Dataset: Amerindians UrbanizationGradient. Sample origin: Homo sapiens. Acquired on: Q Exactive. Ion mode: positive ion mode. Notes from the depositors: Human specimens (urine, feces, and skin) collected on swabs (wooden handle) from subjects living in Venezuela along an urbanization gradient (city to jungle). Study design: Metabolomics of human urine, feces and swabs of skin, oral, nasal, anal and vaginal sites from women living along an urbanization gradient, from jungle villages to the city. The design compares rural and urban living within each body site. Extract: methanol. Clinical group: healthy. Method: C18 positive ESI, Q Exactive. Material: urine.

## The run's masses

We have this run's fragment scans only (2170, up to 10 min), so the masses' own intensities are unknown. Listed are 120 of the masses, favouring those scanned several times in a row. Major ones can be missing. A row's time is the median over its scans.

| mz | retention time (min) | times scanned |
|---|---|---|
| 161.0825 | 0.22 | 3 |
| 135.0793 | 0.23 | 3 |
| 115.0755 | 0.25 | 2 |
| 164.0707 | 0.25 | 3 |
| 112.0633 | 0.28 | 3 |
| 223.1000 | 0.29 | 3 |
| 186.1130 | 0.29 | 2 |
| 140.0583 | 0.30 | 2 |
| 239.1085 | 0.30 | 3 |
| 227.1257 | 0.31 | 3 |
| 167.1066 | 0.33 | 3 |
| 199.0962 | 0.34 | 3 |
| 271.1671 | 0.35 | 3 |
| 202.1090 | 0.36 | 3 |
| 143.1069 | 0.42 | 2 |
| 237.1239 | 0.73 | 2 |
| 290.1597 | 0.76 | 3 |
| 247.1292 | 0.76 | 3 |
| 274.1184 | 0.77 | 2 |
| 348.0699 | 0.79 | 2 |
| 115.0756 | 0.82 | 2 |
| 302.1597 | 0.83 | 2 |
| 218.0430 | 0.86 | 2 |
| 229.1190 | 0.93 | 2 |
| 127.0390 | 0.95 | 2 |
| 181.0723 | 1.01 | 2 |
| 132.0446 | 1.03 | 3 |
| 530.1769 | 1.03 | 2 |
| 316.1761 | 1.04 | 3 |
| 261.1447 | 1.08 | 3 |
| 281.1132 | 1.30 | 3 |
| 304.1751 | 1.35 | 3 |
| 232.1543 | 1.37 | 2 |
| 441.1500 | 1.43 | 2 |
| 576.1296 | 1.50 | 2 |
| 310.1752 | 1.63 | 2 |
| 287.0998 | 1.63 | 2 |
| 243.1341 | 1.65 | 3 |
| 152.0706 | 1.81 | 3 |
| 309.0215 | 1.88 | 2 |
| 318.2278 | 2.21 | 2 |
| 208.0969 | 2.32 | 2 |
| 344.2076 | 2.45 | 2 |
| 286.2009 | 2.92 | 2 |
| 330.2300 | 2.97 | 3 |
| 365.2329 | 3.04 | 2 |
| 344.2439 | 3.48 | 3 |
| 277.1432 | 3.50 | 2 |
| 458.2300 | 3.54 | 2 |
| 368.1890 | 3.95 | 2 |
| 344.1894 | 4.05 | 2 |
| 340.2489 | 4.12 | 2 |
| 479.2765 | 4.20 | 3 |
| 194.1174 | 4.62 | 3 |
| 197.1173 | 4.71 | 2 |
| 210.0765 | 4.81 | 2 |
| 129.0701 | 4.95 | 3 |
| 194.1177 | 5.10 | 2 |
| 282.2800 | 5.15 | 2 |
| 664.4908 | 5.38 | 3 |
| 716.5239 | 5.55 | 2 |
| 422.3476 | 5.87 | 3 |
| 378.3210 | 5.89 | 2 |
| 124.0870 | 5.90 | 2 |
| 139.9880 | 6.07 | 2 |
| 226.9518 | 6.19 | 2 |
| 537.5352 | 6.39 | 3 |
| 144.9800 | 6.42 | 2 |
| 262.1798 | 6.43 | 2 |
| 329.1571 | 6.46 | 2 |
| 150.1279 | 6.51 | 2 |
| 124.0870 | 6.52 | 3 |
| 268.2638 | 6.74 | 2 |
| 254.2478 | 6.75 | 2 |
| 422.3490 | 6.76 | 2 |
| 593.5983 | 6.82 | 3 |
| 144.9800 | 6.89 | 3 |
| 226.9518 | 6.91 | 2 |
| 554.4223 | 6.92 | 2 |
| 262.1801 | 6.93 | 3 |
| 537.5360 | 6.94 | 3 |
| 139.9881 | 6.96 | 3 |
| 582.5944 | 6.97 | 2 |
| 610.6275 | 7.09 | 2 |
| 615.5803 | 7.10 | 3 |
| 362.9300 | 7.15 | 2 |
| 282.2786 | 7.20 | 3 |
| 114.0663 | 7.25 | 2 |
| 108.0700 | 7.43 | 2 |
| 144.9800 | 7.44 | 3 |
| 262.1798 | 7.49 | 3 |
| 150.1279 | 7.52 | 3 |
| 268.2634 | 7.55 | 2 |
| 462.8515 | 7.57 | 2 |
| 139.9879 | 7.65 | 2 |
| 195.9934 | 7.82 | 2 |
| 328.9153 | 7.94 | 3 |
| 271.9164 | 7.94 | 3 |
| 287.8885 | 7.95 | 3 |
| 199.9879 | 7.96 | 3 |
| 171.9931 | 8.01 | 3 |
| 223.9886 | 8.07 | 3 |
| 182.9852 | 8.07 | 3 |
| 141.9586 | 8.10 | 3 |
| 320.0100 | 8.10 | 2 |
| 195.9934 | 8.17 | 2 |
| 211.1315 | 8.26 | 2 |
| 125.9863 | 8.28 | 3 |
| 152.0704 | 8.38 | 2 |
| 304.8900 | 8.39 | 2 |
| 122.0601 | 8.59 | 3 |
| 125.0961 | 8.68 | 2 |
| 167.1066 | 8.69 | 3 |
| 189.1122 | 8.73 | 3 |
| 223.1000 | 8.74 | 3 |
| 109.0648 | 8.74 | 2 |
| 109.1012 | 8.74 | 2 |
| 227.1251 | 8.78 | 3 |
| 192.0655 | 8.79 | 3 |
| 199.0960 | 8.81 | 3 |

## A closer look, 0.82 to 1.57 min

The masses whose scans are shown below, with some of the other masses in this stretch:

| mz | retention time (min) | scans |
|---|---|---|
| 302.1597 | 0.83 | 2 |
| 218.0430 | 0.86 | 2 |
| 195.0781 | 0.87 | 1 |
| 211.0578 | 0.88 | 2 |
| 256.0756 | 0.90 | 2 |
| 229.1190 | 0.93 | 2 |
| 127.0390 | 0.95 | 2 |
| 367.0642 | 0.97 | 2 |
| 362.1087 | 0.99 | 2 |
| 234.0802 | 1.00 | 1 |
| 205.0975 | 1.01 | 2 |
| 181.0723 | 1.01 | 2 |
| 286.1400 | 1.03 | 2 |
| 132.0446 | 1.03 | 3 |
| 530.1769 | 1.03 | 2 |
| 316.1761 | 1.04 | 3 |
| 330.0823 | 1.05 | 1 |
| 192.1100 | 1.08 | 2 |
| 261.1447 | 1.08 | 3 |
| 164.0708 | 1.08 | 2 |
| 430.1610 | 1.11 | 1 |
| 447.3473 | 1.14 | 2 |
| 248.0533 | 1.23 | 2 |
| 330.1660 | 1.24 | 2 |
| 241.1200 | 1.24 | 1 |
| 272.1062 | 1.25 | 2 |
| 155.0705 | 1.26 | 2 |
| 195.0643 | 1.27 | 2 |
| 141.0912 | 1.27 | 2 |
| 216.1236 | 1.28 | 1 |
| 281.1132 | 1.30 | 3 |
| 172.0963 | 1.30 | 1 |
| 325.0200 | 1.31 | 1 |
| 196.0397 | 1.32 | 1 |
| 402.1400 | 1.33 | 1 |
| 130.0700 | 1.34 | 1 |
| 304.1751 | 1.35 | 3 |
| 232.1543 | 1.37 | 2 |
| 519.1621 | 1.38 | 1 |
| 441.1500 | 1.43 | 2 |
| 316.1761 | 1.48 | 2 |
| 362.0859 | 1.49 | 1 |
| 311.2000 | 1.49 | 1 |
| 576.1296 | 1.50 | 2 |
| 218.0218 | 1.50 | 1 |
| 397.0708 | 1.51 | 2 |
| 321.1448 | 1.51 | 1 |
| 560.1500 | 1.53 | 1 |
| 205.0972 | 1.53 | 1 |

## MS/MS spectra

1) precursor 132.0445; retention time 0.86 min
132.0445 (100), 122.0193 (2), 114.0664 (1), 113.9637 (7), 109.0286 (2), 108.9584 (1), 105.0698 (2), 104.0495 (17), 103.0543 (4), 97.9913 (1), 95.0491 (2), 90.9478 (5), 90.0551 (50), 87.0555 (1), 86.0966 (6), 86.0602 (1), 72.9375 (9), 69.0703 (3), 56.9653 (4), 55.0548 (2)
Composition C8H6NO+; not identified further. This ion alone may not settle the call.

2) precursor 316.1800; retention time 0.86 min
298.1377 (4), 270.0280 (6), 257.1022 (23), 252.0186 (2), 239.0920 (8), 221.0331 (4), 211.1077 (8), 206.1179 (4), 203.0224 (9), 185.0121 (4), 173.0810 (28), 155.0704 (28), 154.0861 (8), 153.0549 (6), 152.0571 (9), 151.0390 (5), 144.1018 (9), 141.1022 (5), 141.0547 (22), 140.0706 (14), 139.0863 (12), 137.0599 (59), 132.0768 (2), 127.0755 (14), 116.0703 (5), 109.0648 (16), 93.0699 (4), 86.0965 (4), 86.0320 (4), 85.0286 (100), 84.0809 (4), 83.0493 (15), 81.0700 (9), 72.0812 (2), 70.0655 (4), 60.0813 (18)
By mass alone: 85.0286 C4H5O2+, 83.0493 C5H7O+, 81.0700 C6H9+, 60.0813 C3H10N+. Commonly read as 85.0286 (the acylcarnitine marker), though other structures fit.

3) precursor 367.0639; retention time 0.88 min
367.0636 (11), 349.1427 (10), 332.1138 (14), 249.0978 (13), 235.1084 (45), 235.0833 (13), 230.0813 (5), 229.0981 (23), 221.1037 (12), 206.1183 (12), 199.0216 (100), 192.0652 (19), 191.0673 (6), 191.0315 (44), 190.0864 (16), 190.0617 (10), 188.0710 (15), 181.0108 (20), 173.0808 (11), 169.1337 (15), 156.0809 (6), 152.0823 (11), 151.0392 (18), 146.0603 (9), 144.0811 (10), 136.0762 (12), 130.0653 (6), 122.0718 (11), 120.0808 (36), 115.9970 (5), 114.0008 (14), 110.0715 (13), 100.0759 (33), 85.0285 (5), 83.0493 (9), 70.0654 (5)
Losses from the precursor: C6H8O6 to 191.0315. By mass alone: 156.0809 C11H10N+, 144.0811 C10H10N+, 136.0762 C8H10NO+, 130.0653 C9H8N+, 120.0808 C8H10N+. Commonly read as 120.0808 (phenylalanine immonium), though other structures fit.

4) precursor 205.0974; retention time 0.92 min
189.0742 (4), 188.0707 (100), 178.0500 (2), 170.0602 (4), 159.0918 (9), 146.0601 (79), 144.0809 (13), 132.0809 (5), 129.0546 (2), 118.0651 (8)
Neutral formula C11H12N2O2 ([M+H]+); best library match Tryptophan, SMILES NC(Cc1c[nH]c2ccccc12)C(=O)O. Could also be O=C(O)CNCc1c[nH]c2ccccc12. (Indoles and derivatives).
Peak formulas, by exact mass: 188.0707: C11H10NO2+ (loss of NH3); 170.0602: C11H8NO+ (loss of H2O + NH3); 159.0918: C10H11N2+ (loss of CH2O2); 146.0601: C9H8NO+ (loss of C2H5NO); 144.0809: C10H10N+ (loss of CH3NO2); 132.0809: C9H10N+ (loss of C2H3NO2); 118.0651: C8H8N+ (loss of C3H5NO2)

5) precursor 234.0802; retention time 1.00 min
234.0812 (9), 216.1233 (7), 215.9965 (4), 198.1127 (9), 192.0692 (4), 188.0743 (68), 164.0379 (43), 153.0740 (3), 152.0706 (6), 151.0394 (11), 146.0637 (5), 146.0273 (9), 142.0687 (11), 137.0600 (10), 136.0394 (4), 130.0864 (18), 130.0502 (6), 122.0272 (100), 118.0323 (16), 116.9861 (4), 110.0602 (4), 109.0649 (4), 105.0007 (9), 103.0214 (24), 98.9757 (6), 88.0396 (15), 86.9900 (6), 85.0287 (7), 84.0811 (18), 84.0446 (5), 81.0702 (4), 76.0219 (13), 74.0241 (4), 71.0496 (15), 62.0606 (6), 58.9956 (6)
C9H16NO4S+; most likely C9H15NO4S as [M+H]+. No structure assigned. Class: Carboxylic acids and derivatives.
Peak formulas, by exact mass: 234.0812: C9H16NO4S+ (precursor); 192.0692: C7H14NO3S+ (loss of C2H2O); 188.0743: C8H14NO2S+ (loss of CH2O2); 164.0379: C5H10NO3S+ (loss of C4H6O); 152.0706: C8H10NO2+; 151.0394: C8H7O3+; 146.0637: C6H12NOS+ (loss of C3H4O3); 146.0273: C5H8NO2S+ (loss of C4H8O2); 142.0687: C7H12NS+ (loss of C2H4O4); 137.0600: C8H9O2+; 130.0864: C6H12NO2+; 130.0502: C5H8NO3+; 122.0272: C3H8NO2S+; 118.0323: C4H8NOS+; 110.0602: C6H8NO+; 105.0007: C3H5O2S+; 103.0214: C4H7OS+; 98.9757: H3O4S+; 88.0396: C3H6NO2+; 86.9900: C3H3OS+; 85.0287: C4H5O2+; 84.0811: C5H10N+; 84.0446: C4H6NO+; 76.0219: C2H6NS+; 71.0496: C4H7O+; 62.0606: C2H8NO+; 58.9956: C2H3S+

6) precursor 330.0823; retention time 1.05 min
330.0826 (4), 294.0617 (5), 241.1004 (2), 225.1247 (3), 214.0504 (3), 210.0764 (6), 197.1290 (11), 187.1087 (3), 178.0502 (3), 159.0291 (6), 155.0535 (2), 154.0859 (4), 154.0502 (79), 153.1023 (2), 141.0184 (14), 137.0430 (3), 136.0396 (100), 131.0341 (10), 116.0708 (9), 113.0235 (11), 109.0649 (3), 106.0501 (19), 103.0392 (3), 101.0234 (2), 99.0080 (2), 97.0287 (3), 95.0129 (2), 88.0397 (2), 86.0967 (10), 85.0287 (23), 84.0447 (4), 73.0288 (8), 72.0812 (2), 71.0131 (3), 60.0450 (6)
Composition C13H16NO9+; not identified further. Class: Organooxygen compounds.
Peak formulas, by exact mass: 330.0826: C13H16NO9+ (precursor); 294.0617: C13H12NO7+ (loss of 2 H2O); 210.0764: C10H12NO4+; 159.0291: C6H7O5+; 154.0502: C7H8NO3+; 141.0184: C6H5O4+; 136.0396: C7H6NO2+; 131.0341: C5H7O4+; 116.0708: C5H10NO2+; 113.0235: C5H5O3+; 106.0501: C3H8NO3+; 86.0967: C5H12N+; 85.0287: C4H5O2+; 84.0447: C4H6NO+; 73.0288: C3H5O2+; 60.0450: C2H6NO+

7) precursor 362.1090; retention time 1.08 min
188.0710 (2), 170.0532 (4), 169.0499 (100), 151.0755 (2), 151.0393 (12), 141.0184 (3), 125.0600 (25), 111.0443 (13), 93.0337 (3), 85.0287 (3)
Composition C14H20NO10+; not identified further.
Peak formulas, by exact mass: 169.0499: C8H9O4+; 151.0393: C8H7O3+; 125.0600: C7H9O2+; 111.0443: C6H7O2+

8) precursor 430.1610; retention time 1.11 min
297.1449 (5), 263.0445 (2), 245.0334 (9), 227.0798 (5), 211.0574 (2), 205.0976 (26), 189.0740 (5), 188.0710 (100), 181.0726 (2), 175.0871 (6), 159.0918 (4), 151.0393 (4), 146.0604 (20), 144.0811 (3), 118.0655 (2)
Formula candidates: C21H24N3O7+ 0.68. If right, neutral C21H23N3O7, [M+H]+. Under C21H24N3O7+: assigned product ions: 205.0976 C11H13N2O2+, 188.0710 C11H10NO2+, 175.0871 C10H11N2O+, 151.0393 C8H7O3+, 146.0604 C9H8NO+.

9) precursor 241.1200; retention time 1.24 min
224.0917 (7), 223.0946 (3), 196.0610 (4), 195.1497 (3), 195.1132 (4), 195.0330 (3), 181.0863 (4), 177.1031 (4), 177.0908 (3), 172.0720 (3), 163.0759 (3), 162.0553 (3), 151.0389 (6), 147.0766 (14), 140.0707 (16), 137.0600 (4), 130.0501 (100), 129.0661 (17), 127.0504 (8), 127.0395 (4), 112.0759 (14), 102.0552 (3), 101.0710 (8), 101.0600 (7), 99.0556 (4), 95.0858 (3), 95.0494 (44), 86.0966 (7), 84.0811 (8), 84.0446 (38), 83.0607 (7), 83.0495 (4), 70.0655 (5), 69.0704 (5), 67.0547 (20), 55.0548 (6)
C11H16N2O4, [M+H]+: CC=CC=CC(=O)NC(CCC(N)=O)C(=O)O or an isomer (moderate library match).
Peak formulas, by exact mass: 224.0917: C11H14NO4+ (loss of NH3); 195.1132: C10H15N2O2+ (loss of CH2O2); 181.0863: C10H13O3+ (loss of CH4N2O); 177.1031: C10H13N2O+ (loss of CH2O2 + H2O); 163.0759: C10H11O2+ (loss of CH6N2O2); 147.0766: C5H11N2O3+ (loss of C6H6O); 137.0600: C8H9O2+; 130.0501: C5H8NO3+; 129.0661: C5H9N2O2+; 112.0759: C6H10NO+; 102.0552: C4H8NO2+; 101.0710: C4H9N2O+; 95.0858: C7H11+; 95.0494: C6H7O+; 84.0446: C4H6NO+; 83.0607: C4H7N2+; 70.0655: C4H8N+; 69.0704: C5H9+; 67.0547: C5H7+

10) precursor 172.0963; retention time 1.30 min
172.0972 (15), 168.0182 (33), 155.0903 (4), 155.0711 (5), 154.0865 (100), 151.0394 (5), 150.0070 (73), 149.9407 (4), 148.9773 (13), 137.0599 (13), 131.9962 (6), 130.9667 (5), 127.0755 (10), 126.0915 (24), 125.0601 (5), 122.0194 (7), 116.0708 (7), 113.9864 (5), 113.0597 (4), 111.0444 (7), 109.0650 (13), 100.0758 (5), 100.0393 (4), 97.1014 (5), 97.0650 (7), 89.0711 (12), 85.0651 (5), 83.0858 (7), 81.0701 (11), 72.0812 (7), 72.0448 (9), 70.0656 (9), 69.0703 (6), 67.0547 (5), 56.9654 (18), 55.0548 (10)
Composition C8H14NO3+; not identified further.
Peak formulas, by exact mass: 172.0972: C8H14NO3+ (precursor); 155.0711: C8H11O3+ (loss of NH3); 154.0865: C8H12NO2+ (loss of H2O); 137.0599: C8H9O2+ (loss of H2O + NH3); 127.0755: C7H11O2+ (loss of CH3NO); 126.0915: C7H12NO+ (loss of CH2O2); 125.0601: C7H9O2+ (loss of CH5NO); 116.0708: C5H10NO2+ (loss of C3H4O); 113.0597: C6H9O2+ (loss of C2H5NO); 111.0444: C6H7O2+ (loss of C2H7NO); 109.0650: C7H9O+ (loss of CH5NO2); 100.0758: C5H10NO+ (loss of C3H4O2); 97.1014: C7H13+ (loss of CHNO3); 97.0650: C6H9O+ (loss of C2H5NO2); 85.0651: C5H9O+ (loss of C3H5NO2); 83.0858: C6H11+ (loss of C2H3NO3); 81.0701: C6H9+ (loss of C2H5NO3); 72.0812: C4H10N+; 72.0448: C3H6NO+; 70.0656: C4H8N+; 69.0703: C5H9+; 67.0547: C5H7+; 55.0548: C4H7+

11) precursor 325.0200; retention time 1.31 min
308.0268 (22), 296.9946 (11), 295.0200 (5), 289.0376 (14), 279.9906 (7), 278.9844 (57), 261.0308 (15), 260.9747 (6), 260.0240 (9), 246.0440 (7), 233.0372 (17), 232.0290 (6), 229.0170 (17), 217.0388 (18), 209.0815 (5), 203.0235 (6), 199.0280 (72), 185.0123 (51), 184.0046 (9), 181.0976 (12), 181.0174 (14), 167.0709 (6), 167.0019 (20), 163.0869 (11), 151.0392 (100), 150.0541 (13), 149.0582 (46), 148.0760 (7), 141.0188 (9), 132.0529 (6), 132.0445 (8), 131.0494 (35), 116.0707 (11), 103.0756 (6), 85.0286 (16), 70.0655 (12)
By mass alone: 141.0188 C6H5O4+, 116.0707 C5H10NO2+, 103.0756 C5H11O2+, 85.0286 C4H5O2+, 70.0655 C4H8N+.

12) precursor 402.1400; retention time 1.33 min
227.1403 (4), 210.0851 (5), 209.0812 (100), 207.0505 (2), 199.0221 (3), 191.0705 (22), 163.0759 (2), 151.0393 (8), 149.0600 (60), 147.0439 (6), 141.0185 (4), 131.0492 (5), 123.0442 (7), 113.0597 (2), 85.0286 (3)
C17H24NO10+; most likely C17H20O10 as [M+NH4]+. No structure assigned.
Ranked candidates for C17H20O10 [M+NH4]+: O=C1CCC(Cc2ccc(O)c(OC3OC(C(=O)O)C(O)C(O)C3O)c2)O1: 0.18; O=C1CCC(Cc2ccc(OC3OC(C(=O)O)C(O)C(O)C3O)c(O)c2)O1: 0.10; not listed: 0.72
Peak formulas, by exact mass: 209.0812: C11H13O4+; 191.0705: C11H11O3+; 151.0393: C8H7O3+; 149.0600: C9H9O2+; 147.0439: C9H7O2+; 141.0185: C6H5O4+; 131.0492: C9H7O+; 123.0442: C7H7O2+

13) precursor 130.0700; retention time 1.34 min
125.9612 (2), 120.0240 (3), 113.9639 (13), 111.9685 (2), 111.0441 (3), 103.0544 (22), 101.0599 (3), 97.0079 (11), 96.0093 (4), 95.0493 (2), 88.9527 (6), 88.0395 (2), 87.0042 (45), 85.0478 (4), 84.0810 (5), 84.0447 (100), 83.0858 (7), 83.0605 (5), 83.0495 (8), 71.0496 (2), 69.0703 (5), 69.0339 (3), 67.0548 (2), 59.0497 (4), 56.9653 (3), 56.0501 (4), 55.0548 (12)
By mass alone: 83.0858 C6H11+, 55.0548 C4H7+.

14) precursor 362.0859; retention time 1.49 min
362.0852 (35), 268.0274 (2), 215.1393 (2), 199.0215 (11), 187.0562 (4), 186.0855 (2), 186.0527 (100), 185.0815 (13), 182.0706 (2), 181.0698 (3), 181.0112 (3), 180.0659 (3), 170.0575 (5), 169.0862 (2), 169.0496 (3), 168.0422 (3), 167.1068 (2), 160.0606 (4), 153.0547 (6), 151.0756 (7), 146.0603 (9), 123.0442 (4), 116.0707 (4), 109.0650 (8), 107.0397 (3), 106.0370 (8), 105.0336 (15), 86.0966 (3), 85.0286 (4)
C15H17NNaO8+; most likely C15H17NO8 as [M+Na]+. No structure assigned. Class: Organooxygen compounds.
Peak formulas, by exact mass: 362.0852: C15H17NNaO8+ (precursor); 199.0215: C6H8NaO6+; 186.0527: C9H9NNaO2+; 185.0815: C9H13O4+; 170.0575: C9H9NNaO+; 153.0547: C8H9O3+; 151.0756: C9H11O2+; 146.0603: C9H8NO+; 116.0707: C5H10NO2+; 109.0650: C7H9O+; 105.0336: C7H5O+; 85.0286: C4H5O2+

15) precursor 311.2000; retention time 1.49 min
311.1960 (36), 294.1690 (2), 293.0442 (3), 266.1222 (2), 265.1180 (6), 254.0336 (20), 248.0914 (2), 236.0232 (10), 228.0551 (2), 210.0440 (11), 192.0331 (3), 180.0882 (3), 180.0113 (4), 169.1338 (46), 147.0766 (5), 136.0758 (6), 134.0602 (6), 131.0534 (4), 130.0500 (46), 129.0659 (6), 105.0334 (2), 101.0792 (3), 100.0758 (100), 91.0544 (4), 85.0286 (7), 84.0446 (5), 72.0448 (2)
By mass alone: 85.0286 C4H5O2+, 84.0446 C4H6NO+.

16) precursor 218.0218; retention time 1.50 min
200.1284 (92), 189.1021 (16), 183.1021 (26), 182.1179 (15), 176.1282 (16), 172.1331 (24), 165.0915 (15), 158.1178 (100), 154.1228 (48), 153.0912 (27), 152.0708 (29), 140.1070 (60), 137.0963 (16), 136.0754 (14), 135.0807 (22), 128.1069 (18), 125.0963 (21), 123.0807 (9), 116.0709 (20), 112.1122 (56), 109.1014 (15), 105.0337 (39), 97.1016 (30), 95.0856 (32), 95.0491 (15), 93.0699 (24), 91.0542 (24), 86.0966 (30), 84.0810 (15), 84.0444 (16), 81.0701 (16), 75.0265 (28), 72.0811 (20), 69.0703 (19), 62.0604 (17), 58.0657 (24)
By mass alone: 84.0444 C4H6NO+, 81.0701 C6H9+, 69.0703 C5H9+, 58.0657 C3H8N+. Commonly read as 84.0444 (glutamate or glutamine fragment), though other structures fit.

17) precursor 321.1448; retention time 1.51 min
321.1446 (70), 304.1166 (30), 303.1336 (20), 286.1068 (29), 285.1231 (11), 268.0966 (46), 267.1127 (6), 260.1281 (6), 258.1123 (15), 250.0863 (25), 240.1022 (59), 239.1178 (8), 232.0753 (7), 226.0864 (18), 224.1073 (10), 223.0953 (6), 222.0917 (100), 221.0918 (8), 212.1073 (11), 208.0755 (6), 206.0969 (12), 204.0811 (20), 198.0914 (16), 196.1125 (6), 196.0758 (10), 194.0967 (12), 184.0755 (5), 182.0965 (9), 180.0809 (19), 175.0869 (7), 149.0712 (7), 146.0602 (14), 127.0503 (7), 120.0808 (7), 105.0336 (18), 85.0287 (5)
C16H21N2O5+; most likely C16H20N2O5 as [M+H]+. No structure assigned.
Peak formulas, by exact mass: 321.1446: C16H21N2O5+ (precursor); 303.1336: C16H19N2O4+ (loss of H2O); 286.1068: C16H16NO4+ (loss of H2O + NH3); 285.1231: C16H17N2O3+ (loss of 2 H2O); 268.0966: C16H14NO3+ (loss of 2 H2O + NH3); 267.1127: C16H15N2O2+ (loss of 3 H2O); 260.1281: C15H18NO3+ (loss of CH3NO2); 258.1123: C15H16NO3+ (loss of CH5NO2); 250.0863: C16H12NO2+; 240.1022: C15H14NO2+; 239.1178: C15H15N2O+; 232.0753: C16H10NO+; 226.0864: C14H12NO2+; 224.1073: C15H14NO+; 222.0917: C15H12NO+; 221.0918: C11H13N2O3+; 212.1073: C14H14NO+; 208.0755: C14H10NO+; 206.0969: C15H12N+; 204.0811: C15H10N+; 198.0914: C13H12NO+; 196.1125: C14H14N+; 196.0758: C13H10NO+; 194.0967: C14H12N+; 184.0755: C12H10NO+; 182.0965: C13H12N+; 180.0809: C13H10N+; 175.0869: C10H11N2O+; 149.0712: C8H9N2O+; 146.0602: C9H8NO+; 127.0503: C5H7N2O2+; 120.0808: C8H10N+; 105.0336: C7H5O+; 85.0287: C4H5O2+

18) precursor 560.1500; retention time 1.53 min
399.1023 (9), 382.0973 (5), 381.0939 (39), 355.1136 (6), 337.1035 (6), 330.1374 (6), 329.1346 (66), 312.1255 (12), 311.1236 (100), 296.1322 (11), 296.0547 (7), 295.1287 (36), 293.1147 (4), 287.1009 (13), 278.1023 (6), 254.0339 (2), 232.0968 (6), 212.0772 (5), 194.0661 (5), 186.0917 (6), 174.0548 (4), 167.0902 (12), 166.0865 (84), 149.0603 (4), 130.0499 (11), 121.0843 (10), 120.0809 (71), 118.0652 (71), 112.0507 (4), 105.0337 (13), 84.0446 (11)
By mass alone: 130.0499 C5H8NO3+, 120.0809 C8H10N+, 118.0652 C8H8N+, 84.0446 C4H6NO+. Commonly read as 120.0809 (phenylalanine immonium), though other structures fit.

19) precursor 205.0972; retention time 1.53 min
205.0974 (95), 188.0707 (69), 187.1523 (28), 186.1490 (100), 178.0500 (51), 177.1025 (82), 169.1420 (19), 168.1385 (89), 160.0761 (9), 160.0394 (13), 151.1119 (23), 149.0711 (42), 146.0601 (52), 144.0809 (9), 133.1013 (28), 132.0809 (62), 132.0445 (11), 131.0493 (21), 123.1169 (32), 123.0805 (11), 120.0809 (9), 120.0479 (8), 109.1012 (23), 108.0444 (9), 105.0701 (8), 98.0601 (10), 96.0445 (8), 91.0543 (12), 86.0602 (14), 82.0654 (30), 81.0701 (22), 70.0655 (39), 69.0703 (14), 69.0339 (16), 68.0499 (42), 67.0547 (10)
C11H13N2O2+; most likely C11H12N2O2 as [M+H]+. No structure assigned.
Ranked candidates: Tryptophan, NC(Cc1c[nH]c2ccccc12)C(=O)O as [M+H]+: 0.08; Glycyl-phenylalanine, NCC(=O)NC(Cc1ccccc1)C(=O)O as [M+H-H2O]+: 0.05; not listed: 0.87
Peak formulas, by exact mass: 205.0974: C11H13N2O2+ (precursor); 188.0707: C11H10NO2+ (loss of NH3); 177.1025: C10H13N2O+ (loss of CO); 160.0761: C10H10NO+ (loss of CH3NO); 160.0394: C9H6NO2+ (loss of C2H7N); 149.0711: C8H9N2O+ (loss of C3H4O); 146.0601: C9H8NO+ (loss of C2H5NO); 144.0809: C10H10N+ (loss of CH3NO2); 133.1013: C10H13+ (loss of CN2O2); 132.0809: C9H10N+ (loss of C2H3NO2); 132.0445: C8H6NO+ (loss of C3H7NO); 131.0493: C9H7O+ (loss of C2H6N2O); 123.0805: C8H11O+ (loss of C3H2N2O); 120.0809: C8H10N+ (loss of C3H3NO2); 109.1012: C8H13+ (loss of C3N2O2); 108.0444: C6H6NO+ (loss of C5H7NO); 105.0701: C8H9+; 98.0601: C5H8NO+; 96.0445: C5H6NO+; 91.0543: C7H7+; 86.0602: C4H8NO+; 82.0654: C5H8N+; 81.0701: C6H9+; 70.0655: C4H8N+; 69.0703: C5H9+; 69.0339: C4H5O+; 68.0499: C4H6N+; 67.0547: C5H7+

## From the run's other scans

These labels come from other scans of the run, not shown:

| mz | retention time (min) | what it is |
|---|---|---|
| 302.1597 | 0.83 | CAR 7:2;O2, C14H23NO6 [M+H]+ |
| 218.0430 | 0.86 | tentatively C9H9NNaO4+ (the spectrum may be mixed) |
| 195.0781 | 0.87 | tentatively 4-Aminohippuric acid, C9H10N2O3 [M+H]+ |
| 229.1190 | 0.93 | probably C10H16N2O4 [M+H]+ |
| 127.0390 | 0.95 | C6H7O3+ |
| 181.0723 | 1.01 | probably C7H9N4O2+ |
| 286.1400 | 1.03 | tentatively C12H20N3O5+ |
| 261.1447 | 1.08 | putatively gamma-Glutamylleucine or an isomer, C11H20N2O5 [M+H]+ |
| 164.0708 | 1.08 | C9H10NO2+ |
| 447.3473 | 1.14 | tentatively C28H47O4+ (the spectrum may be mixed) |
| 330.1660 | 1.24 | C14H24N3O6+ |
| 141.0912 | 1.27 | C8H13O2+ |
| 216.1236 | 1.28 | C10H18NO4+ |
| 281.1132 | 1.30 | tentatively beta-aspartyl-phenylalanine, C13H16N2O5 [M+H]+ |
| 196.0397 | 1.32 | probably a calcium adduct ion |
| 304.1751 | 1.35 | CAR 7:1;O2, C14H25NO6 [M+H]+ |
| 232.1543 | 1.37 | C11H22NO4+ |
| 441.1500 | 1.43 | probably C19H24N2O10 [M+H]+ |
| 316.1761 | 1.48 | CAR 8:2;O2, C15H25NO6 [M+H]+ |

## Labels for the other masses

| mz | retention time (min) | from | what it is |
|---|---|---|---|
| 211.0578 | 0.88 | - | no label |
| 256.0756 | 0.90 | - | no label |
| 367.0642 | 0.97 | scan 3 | no label |
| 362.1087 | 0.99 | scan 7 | C14H20NO10+ |
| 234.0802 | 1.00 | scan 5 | probably C9H15NO4S [M+H]+ |
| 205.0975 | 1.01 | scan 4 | putatively Tryptophan or an isomer, C11H12N2O2 [M+H]+ |
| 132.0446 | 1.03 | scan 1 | probably C8H6NO+ |
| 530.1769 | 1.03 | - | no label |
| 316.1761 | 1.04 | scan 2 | no label |
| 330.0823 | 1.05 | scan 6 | C13H16NO9+ |
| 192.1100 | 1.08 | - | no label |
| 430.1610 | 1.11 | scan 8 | no label |
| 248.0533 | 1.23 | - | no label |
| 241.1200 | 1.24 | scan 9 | tentatively CC=CC=CC(=O)NC(CCC(N)=O)C(=O)O or an isomer, C11H16N2O4 [M+H]+ |
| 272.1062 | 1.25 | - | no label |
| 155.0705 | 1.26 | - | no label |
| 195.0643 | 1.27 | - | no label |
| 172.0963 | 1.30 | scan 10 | C8H14NO3+ |
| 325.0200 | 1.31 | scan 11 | no label |
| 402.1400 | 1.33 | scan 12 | probably C17H20O10 [M+NH4]+ |
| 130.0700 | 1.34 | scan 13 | no label |
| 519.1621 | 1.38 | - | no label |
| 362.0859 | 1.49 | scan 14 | probably C15H17NO8 [M+Na]+ |
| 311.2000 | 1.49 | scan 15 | no label |
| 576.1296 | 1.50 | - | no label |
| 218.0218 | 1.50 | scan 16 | no label |
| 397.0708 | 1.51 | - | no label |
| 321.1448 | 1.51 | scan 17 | probably C16H20N2O5 [M+H]+ |
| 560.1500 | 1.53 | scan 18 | no label |
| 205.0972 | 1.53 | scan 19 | probably C11H12N2O2 [M+H]+ |